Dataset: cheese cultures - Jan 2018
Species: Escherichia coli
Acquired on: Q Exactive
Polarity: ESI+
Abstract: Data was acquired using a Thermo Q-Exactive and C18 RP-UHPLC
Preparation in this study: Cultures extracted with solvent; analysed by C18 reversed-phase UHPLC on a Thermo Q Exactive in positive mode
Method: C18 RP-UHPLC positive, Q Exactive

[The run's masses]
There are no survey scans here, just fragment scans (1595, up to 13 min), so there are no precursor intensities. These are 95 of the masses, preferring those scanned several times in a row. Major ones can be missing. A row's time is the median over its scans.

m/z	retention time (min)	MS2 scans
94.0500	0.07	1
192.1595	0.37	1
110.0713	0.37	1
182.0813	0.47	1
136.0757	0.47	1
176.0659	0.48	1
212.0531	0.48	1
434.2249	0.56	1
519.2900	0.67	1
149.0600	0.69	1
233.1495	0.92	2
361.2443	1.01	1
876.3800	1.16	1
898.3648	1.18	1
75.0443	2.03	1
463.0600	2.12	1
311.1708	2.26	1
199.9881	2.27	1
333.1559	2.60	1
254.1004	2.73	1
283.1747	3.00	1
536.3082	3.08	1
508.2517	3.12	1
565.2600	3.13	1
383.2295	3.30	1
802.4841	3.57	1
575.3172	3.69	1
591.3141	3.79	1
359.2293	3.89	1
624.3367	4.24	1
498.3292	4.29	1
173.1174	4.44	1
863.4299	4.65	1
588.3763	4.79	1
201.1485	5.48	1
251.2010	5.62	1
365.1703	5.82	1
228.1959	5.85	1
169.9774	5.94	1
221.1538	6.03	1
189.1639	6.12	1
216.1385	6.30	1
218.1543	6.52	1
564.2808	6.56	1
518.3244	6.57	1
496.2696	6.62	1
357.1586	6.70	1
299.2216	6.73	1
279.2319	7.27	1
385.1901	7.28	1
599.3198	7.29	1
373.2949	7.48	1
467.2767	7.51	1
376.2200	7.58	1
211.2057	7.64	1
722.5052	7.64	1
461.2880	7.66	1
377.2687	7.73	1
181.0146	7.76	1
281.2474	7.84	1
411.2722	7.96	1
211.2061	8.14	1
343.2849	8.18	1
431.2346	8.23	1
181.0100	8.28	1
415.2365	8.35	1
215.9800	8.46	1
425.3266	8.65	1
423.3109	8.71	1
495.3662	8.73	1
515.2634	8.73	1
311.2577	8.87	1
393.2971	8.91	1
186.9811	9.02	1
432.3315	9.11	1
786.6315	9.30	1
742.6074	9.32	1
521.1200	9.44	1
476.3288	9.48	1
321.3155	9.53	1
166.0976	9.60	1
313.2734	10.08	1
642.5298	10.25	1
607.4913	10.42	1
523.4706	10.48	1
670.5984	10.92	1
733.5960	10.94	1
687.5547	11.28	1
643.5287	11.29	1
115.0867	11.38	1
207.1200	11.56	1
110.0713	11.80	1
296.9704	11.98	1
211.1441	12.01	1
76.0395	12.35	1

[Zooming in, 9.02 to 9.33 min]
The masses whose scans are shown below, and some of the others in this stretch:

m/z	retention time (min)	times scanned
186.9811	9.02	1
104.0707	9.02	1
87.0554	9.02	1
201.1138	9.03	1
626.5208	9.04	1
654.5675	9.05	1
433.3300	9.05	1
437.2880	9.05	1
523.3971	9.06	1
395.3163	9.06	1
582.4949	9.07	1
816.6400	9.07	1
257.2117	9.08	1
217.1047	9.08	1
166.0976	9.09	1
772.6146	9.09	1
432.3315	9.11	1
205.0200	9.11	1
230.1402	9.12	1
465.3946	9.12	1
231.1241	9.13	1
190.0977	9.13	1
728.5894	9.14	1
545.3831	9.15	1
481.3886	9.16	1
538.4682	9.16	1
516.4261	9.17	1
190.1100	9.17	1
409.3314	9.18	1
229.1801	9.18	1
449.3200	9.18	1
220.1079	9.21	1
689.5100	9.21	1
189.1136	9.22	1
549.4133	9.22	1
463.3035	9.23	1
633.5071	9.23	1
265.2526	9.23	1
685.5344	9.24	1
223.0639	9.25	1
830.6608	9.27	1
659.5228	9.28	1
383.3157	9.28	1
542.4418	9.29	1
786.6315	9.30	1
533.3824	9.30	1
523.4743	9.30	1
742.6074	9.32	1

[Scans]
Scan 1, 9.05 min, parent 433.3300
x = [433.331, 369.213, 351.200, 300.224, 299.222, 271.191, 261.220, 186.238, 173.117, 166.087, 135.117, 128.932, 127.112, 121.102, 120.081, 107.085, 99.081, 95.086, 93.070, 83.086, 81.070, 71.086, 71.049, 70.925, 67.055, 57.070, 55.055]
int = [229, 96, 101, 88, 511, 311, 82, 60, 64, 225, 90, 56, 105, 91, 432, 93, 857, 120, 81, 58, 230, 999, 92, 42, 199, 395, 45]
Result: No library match. Ranked ion formulas (unconfirmed): C27H45O4+ 0.26. Fragments with one fitting formula: 166.087 C9H12NO2+, 135.117 C10H15+, 127.112 C8H15O+, 121.102 C9H13+, 120.081 C8H10N+, 107.085 C8H11+, 99.081 C6H11O+, 95.086 C7H11+, 93.070 C7H9+, 83.086 C6H11+, 81.070 C6H9+, 71.086 C5H11+, 71.049 C4H7O+, 67.055 C5H7+, 57.070 C4H9+.

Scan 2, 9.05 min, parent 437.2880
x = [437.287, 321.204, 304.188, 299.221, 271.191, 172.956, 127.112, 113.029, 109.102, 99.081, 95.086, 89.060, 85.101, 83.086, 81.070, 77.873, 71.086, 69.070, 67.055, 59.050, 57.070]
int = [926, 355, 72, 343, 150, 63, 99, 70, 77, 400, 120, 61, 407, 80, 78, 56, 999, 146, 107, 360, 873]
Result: Tentative composition C23H42NaO6+.
Peak formulas, by exact mass: 57.070 C4H9+; 59.050 C3H7O+; 67.055 C5H7+; 69.070 C5H9+; 71.086 C5H11+; 81.070 C6H9+; 83.086 C6H11+; 85.101 C6H13+; 95.086 C7H11+; 99.081 C6H11O+; 109.102 C8H13+; 127.112 C8H15O+; 271.191 C15H27O4+; 299.221 C17H31O4+; 321.204 C17H30NaO4+; 437.287 C23H42NaO6+ precursor

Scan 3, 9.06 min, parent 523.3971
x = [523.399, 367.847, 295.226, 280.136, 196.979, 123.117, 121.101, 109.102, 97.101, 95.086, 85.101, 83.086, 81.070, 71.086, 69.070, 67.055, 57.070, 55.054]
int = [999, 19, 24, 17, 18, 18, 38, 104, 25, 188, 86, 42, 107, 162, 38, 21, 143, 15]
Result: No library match. Ranked ion formulas (unconfirmed): C29H56NaO6+ 0.24. Fragments with one fitting formula: 123.117 C9H15+, 121.101 C9H13+, 109.102 C8H13+, 97.101 C7H13+, 95.086 C7H11+, 85.101 C6H13+, 83.086 C6H11+, 81.070 C6H9+, 71.086 C5H11+, 69.070 C5H9+, 67.055 C5H7+, 57.070 C4H9+, 55.054 C4H7+.

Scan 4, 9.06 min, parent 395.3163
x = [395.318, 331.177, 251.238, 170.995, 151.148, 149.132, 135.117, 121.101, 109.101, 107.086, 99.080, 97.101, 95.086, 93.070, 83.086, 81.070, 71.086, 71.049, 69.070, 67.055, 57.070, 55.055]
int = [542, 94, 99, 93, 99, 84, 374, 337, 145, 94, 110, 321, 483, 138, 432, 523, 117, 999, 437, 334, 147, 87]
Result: Ion formula C24H43O4+; adduct and structure open.
Peak formulas, by exact mass: 55.055 C4H7+; 57.070 C4H9+; 67.055 C5H7+; 69.070 C5H9+; 71.049 C4H7O+; 71.086 C5H11+; 81.070 C6H9+; 83.086 C6H11+; 93.070 C7H9+; 95.086 C7H11+; 97.101 C7H13+; 99.080 C6H11O+; 107.086 C8H11+; 109.101 C8H13+; 121.101 C9H13+; 135.117 C10H15+; 149.132 C11H17+; 151.148 C11H19+; 395.318 C24H43O4+ precursor

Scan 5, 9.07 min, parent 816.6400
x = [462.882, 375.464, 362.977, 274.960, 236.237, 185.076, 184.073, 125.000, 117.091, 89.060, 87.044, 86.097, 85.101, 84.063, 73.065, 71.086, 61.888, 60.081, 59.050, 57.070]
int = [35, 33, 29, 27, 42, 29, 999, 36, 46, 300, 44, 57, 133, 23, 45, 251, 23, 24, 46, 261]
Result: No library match. Formula: undetermined. Fragments with one fitting formula: 89.060 C4H9O2+, 86.097 C5H12N+, 85.101 C6H13+, 71.086 C5H11+, 57.070 C4H9+.

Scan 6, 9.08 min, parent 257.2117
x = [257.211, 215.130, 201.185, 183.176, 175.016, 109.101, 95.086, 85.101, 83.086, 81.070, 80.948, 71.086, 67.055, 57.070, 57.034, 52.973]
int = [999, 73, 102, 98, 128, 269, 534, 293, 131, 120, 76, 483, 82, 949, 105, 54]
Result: Ion formula C15H29O3+; adduct and structure open. Likely class: Glycerolipids.
Peak formulas, by exact mass: 57.034 C3H5O+; 57.070 C4H9+; 67.055 C5H7+; 71.086 C5H11+; 81.070 C6H9+; 83.086 C6H11+; 85.101 C6H13+; 95.086 C7H11+; 109.101 C8H13+; 201.185 C12H25O2+ (loss of C3H4O); 257.211 C15H29O3+ precursor

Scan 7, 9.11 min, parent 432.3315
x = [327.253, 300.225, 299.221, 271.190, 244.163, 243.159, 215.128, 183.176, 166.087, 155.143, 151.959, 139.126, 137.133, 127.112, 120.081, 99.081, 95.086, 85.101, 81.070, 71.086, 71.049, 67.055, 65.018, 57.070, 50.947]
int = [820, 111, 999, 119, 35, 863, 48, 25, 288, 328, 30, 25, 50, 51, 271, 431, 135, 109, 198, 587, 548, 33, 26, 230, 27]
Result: Ion formula C23H46NO6+; adduct and structure open. Likely class: Glycerolipids.
Peak formulas, by exact mass: 57.070 C4H9+; 71.049 C4H7O+; 71.086 C5H11+; 81.070 C6H9+; 85.101 C6H13+; 95.086 C7H11+; 99.081 C6H11O+; 127.112 C8H15O+; 137.133 C10H17+; 155.143 C10H19O+; 166.087 C9H12NO2+; 215.128 C11H19O4+; 243.159 C13H23O4+; 271.190 C15H27O4+; 299.221 C17H31O4+; 327.253 C19H35O4+

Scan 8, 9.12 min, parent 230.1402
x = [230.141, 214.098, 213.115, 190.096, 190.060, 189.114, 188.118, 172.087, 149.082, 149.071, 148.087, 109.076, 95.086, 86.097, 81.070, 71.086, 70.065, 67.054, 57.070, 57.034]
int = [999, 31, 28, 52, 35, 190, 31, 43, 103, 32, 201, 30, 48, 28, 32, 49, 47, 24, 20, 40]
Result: Tentative composition C12H16N5+.
Peak formulas, by exact mass: 57.070 C4H9+; 67.054 C5H7+; 70.065 C4H8N+; 71.086 C5H11+; 81.070 C6H9+; 86.097 C5H12N+; 95.086 C7H11+; 109.076 C6H9N2+; 148.087 C8H10N3+ (loss of C4H6N2); 149.082 C7H9N4+ (loss of C5H7N); 172.087 C10H10N3+ (loss of C2H6N2); 188.118 C11H14N3+ (loss of CH2N2); 189.114 C10H13N4+ (loss of C2H3N); 230.141 C12H16N5+ precursor

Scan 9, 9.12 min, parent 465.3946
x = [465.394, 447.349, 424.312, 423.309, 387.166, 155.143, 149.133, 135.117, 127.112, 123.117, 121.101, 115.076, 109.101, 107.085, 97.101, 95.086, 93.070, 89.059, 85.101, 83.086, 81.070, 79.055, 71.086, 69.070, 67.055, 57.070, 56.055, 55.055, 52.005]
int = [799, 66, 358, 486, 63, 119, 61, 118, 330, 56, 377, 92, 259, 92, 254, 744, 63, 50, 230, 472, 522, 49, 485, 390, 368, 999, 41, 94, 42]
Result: Ion C29H53O4+, likely [M+H-H2O]+ of C29H54O5; structure open. Likely class: Glycerolipids.
Peak formulas, by exact mass: 55.055 C4H7+; 57.070 C4H9+; 67.055 C5H7+; 69.070 C5H9+; 71.086 C5H11+; 79.055 C6H7+; 81.070 C6H9+; 83.086 C6H11+; 85.101 C6H13+; 93.070 C7H9+; 95.086 C7H11+; 97.101 C7H13+; 107.085 C8H11+; 109.101 C8H13+; 115.076 C6H11O2+; 121.101 C9H13+; 123.117 C9H15+; 127.112 C8H15O+; 135.117 C10H15+; 149.133 C11H17+; 155.143 C10H19O+; 465.394 C29H53O4+ precursor

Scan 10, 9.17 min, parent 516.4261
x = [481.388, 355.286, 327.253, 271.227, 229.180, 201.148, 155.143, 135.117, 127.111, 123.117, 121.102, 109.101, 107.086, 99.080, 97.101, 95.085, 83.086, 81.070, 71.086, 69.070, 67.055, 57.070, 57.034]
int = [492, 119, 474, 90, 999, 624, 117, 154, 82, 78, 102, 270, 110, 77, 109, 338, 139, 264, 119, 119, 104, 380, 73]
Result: Ion C29H58NO6+, likely [M+NH4]+ of C29H54O6; structure open. Likely class: Glycerolipids.
Peak formulas, by exact mass: 57.034 C3H5O+; 57.070 C4H9+; 67.055 C5H7+; 69.070 C5H9+; 71.086 C5H11+; 81.070 C6H9+; 83.086 C6H11+; 95.085 C7H11+; 97.101 C7H13+; 99.080 C6H11O+; 107.086 C8H11+; 109.101 C8H13+; 121.102 C9H13+; 123.117 C9H15+; 127.111 C8H15O+; 135.117 C10H15+; 155.143 C10H19O+; 201.148 C11H21O3+; 229.180 C13H25O3+; 271.227 C16H31O3+; 327.253 C19H35O4+; 355.286 C21H39O4+; 481.388 C29H53O5+ (loss of H2O + NH3)

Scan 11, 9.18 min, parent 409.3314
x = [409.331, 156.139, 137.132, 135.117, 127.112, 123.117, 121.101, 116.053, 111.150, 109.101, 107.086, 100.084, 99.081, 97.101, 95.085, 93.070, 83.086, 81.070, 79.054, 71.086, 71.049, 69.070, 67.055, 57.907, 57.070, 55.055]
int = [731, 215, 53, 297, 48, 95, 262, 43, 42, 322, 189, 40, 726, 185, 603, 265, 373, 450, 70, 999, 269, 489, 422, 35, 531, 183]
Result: Ion C25H45O4+, likely [M+H-H2O]+ of C25H46O5; structure open. Likely class: Glycerolipids.
Peak formulas, by exact mass: 55.055 C4H7+; 57.070 C4H9+; 67.055 C5H7+; 69.070 C5H9+; 71.049 C4H7O+; 71.086 C5H11+; 79.054 C6H7+; 81.070 C6H9+; 83.086 C6H11+; 93.070 C7H9+; 95.085 C7H11+; 97.101 C7H13+; 99.081 C6H11O+; 107.086 C8H11+; 109.101 C8H13+; 121.101 C9H13+; 123.117 C9H15+; 127.112 C8H15O+; 135.117 C10H15+; 137.132 C10H17+; 409.331 C25H45O4+ precursor

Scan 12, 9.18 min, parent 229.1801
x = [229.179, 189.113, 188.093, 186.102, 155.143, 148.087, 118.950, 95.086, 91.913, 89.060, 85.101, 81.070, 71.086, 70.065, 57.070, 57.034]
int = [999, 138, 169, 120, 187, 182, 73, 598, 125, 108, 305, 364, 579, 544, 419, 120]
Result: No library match. Formula: undetermined. Fragments with one fitting formula: 155.143 C10H19O+, 95.086 C7H11+, 89.060 C4H9O2+, 85.101 C6H13+, 81.070 C6H9+, 71.086 C5H11+, 57.070 C4H9+, 57.034 C3H5O+.

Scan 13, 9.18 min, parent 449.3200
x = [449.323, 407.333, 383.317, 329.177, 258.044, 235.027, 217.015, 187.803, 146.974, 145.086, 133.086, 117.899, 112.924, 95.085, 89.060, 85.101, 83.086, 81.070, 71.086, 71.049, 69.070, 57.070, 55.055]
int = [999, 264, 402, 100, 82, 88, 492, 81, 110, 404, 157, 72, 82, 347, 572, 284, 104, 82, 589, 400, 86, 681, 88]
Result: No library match. Formula: undetermined. Fragments with one fitting formula: 145.086 C7H13O3+, 95.085 C7H11+, 89.060 C4H9O2+, 85.101 C6H13+, 83.086 C6H11+, 81.070 C6H9+, 71.086 C5H11+, 71.049 C4H7O+, 69.070 C5H9+, 57.070 C4H9+, 55.055 C4H7+.

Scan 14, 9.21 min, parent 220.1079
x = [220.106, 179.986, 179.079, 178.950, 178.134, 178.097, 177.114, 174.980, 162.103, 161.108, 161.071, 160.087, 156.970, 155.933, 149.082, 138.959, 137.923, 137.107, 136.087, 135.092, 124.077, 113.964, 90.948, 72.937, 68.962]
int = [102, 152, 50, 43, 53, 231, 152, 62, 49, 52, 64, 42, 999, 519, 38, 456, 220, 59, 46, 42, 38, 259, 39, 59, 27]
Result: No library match. Formula: undetermined. Neutral losses: C2H2O to 178.097. Fragments with one fitting formula: 161.108 C10H13N2+, 137.107 C8H13N2+.

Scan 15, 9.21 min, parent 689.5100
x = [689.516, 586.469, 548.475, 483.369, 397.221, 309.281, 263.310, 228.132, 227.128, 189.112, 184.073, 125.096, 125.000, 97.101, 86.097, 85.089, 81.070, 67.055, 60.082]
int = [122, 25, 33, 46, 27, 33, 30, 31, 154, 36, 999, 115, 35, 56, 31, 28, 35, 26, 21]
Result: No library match. Formula: undetermined. Fragments with one fitting formula: 125.096 C8H13O+, 97.101 C7H13+.

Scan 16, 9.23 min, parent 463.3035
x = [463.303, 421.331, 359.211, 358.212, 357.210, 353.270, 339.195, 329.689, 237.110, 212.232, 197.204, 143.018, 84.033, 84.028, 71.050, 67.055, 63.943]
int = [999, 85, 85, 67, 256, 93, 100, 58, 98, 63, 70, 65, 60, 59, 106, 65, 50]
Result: Ion formula C25H44NaO6+; adduct and structure open. This ion alone may not settle the call.

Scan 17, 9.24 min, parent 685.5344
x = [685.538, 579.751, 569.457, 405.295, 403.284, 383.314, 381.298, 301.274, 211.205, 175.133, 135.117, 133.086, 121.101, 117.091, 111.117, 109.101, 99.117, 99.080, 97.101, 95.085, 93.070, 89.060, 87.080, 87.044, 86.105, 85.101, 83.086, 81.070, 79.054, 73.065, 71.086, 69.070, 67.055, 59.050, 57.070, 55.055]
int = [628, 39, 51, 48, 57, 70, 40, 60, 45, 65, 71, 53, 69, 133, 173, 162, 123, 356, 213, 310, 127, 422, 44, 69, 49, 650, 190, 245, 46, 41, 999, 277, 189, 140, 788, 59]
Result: Ion C41H74NaO6+, likely [M+Na]+ of C41H74O6; structure open. Likely class: Glycerolipids.
Peak formulas, by exact mass: 55.055 C4H7+; 57.070 C4H9+; 59.050 C3H7O+; 67.055 C5H7+; 69.070 C5H9+; 71.086 C5H11+; 73.065 C4H9O+; 79.054 C6H7+; 81.070 C6H9+; 83.086 C6H11+; 85.101 C6H13+; 87.044 C4H7O2+; 87.080 C5H11O+; 93.070 C7H9+; 95.085 C7H11+; 97.101 C7H13+; 99.080 C6H11O+; 99.117 C7H15+; 109.101 C8H13+; 111.117 C8H15+; 117.091 C6H13O2+; 121.101 C9H13+; 135.117 C10H15+; 175.133 C9H19O3+; 211.205 C14H27O+; 301.274 C18H37O3+; 381.298 C21H42NaO4+; 569.457 C35H62NaO4+; 685.538 C41H74NaO6+ precursor

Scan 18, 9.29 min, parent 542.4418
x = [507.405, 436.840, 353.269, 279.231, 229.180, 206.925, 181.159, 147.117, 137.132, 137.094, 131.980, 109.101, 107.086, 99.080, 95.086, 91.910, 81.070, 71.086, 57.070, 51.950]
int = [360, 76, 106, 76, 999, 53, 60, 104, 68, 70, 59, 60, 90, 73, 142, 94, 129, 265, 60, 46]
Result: Ion C31H60NO6+, likely [M+NH4]+ of C31H56O6; structure open. Likely class: Glycerolipids.
Peak formulas, by exact mass: 57.070 C4H9+; 71.086 C5H11+; 81.070 C6H9+; 95.086 C7H11+; 99.080 C6H11O+; 107.086 C8H11+; 109.101 C8H13+; 137.132 C10H17+; 147.117 C11H15+; 181.159 C12H21O+; 229.180 C13H25O3+; 279.231 C18H31O2+; 353.269 C21H37O4+; 507.405 C31H55O5+ (loss of H2O + NH3)

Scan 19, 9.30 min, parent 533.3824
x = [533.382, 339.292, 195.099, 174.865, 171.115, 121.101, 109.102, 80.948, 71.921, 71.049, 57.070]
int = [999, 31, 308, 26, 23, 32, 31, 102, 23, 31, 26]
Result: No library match. Formula: undetermined. Fragments with one fitting formula: 121.101 C9H13+, 109.102 C8H13+, 71.049 C4H7O+, 57.070 C4H9+.

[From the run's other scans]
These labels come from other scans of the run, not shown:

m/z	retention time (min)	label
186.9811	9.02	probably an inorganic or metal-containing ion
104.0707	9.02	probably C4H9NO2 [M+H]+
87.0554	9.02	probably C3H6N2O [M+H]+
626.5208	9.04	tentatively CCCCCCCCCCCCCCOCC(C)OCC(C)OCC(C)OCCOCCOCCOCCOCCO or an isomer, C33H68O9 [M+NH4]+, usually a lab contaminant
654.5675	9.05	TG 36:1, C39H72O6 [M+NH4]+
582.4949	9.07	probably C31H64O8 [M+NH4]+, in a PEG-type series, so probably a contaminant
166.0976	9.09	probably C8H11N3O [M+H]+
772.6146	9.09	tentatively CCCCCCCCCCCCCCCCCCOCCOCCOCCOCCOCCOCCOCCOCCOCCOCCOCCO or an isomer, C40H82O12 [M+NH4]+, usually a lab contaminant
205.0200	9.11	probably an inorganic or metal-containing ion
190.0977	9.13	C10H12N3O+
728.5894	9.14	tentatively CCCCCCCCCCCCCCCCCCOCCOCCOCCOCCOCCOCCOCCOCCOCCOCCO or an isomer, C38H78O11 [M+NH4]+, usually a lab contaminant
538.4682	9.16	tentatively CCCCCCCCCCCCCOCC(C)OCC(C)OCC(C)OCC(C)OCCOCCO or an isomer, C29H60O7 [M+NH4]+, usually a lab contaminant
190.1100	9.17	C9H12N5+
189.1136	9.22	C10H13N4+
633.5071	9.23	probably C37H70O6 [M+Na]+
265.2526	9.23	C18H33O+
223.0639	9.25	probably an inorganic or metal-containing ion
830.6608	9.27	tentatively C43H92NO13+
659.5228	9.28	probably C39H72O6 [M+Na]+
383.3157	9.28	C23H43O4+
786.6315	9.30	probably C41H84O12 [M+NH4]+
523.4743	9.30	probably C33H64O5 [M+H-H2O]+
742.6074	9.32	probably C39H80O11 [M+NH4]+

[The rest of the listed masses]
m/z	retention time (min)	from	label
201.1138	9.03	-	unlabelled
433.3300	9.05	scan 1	unlabelled
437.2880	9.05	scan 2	tentatively C23H42NaO6+
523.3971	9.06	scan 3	unlabelled
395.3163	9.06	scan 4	C24H43O4+
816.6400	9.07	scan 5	unlabelled
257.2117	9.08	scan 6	C15H29O3+
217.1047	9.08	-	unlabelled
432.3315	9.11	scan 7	C23H46NO6+
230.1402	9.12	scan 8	tentatively C12H16N5+
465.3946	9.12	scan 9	probably C29H54O5 [M+H-H2O]+
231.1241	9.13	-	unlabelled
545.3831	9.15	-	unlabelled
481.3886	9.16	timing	probably [M+H-H2O]+ of the molecule that gives 516.4261 (C29H54O6)
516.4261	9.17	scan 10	probably C29H54O6 [M+NH4]+
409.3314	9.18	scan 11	probably C25H46O5 [M+H-H2O]+
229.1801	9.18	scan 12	unlabelled
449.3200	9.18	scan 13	unlabelled
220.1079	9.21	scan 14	unlabelled
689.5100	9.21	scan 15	unlabelled
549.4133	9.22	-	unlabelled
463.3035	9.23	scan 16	probably C25H44NaO6+
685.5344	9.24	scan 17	probably C41H74O6 [M+Na]+
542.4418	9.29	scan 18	probably C31H56O6 [M+NH4]+
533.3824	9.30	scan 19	unlabelled

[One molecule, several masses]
- At 9.17 min, 2 masses probably come from one molecule, C29H54O6: 516.4261 [M+NH4]+ and 481.3886 [M+H-H2O]+.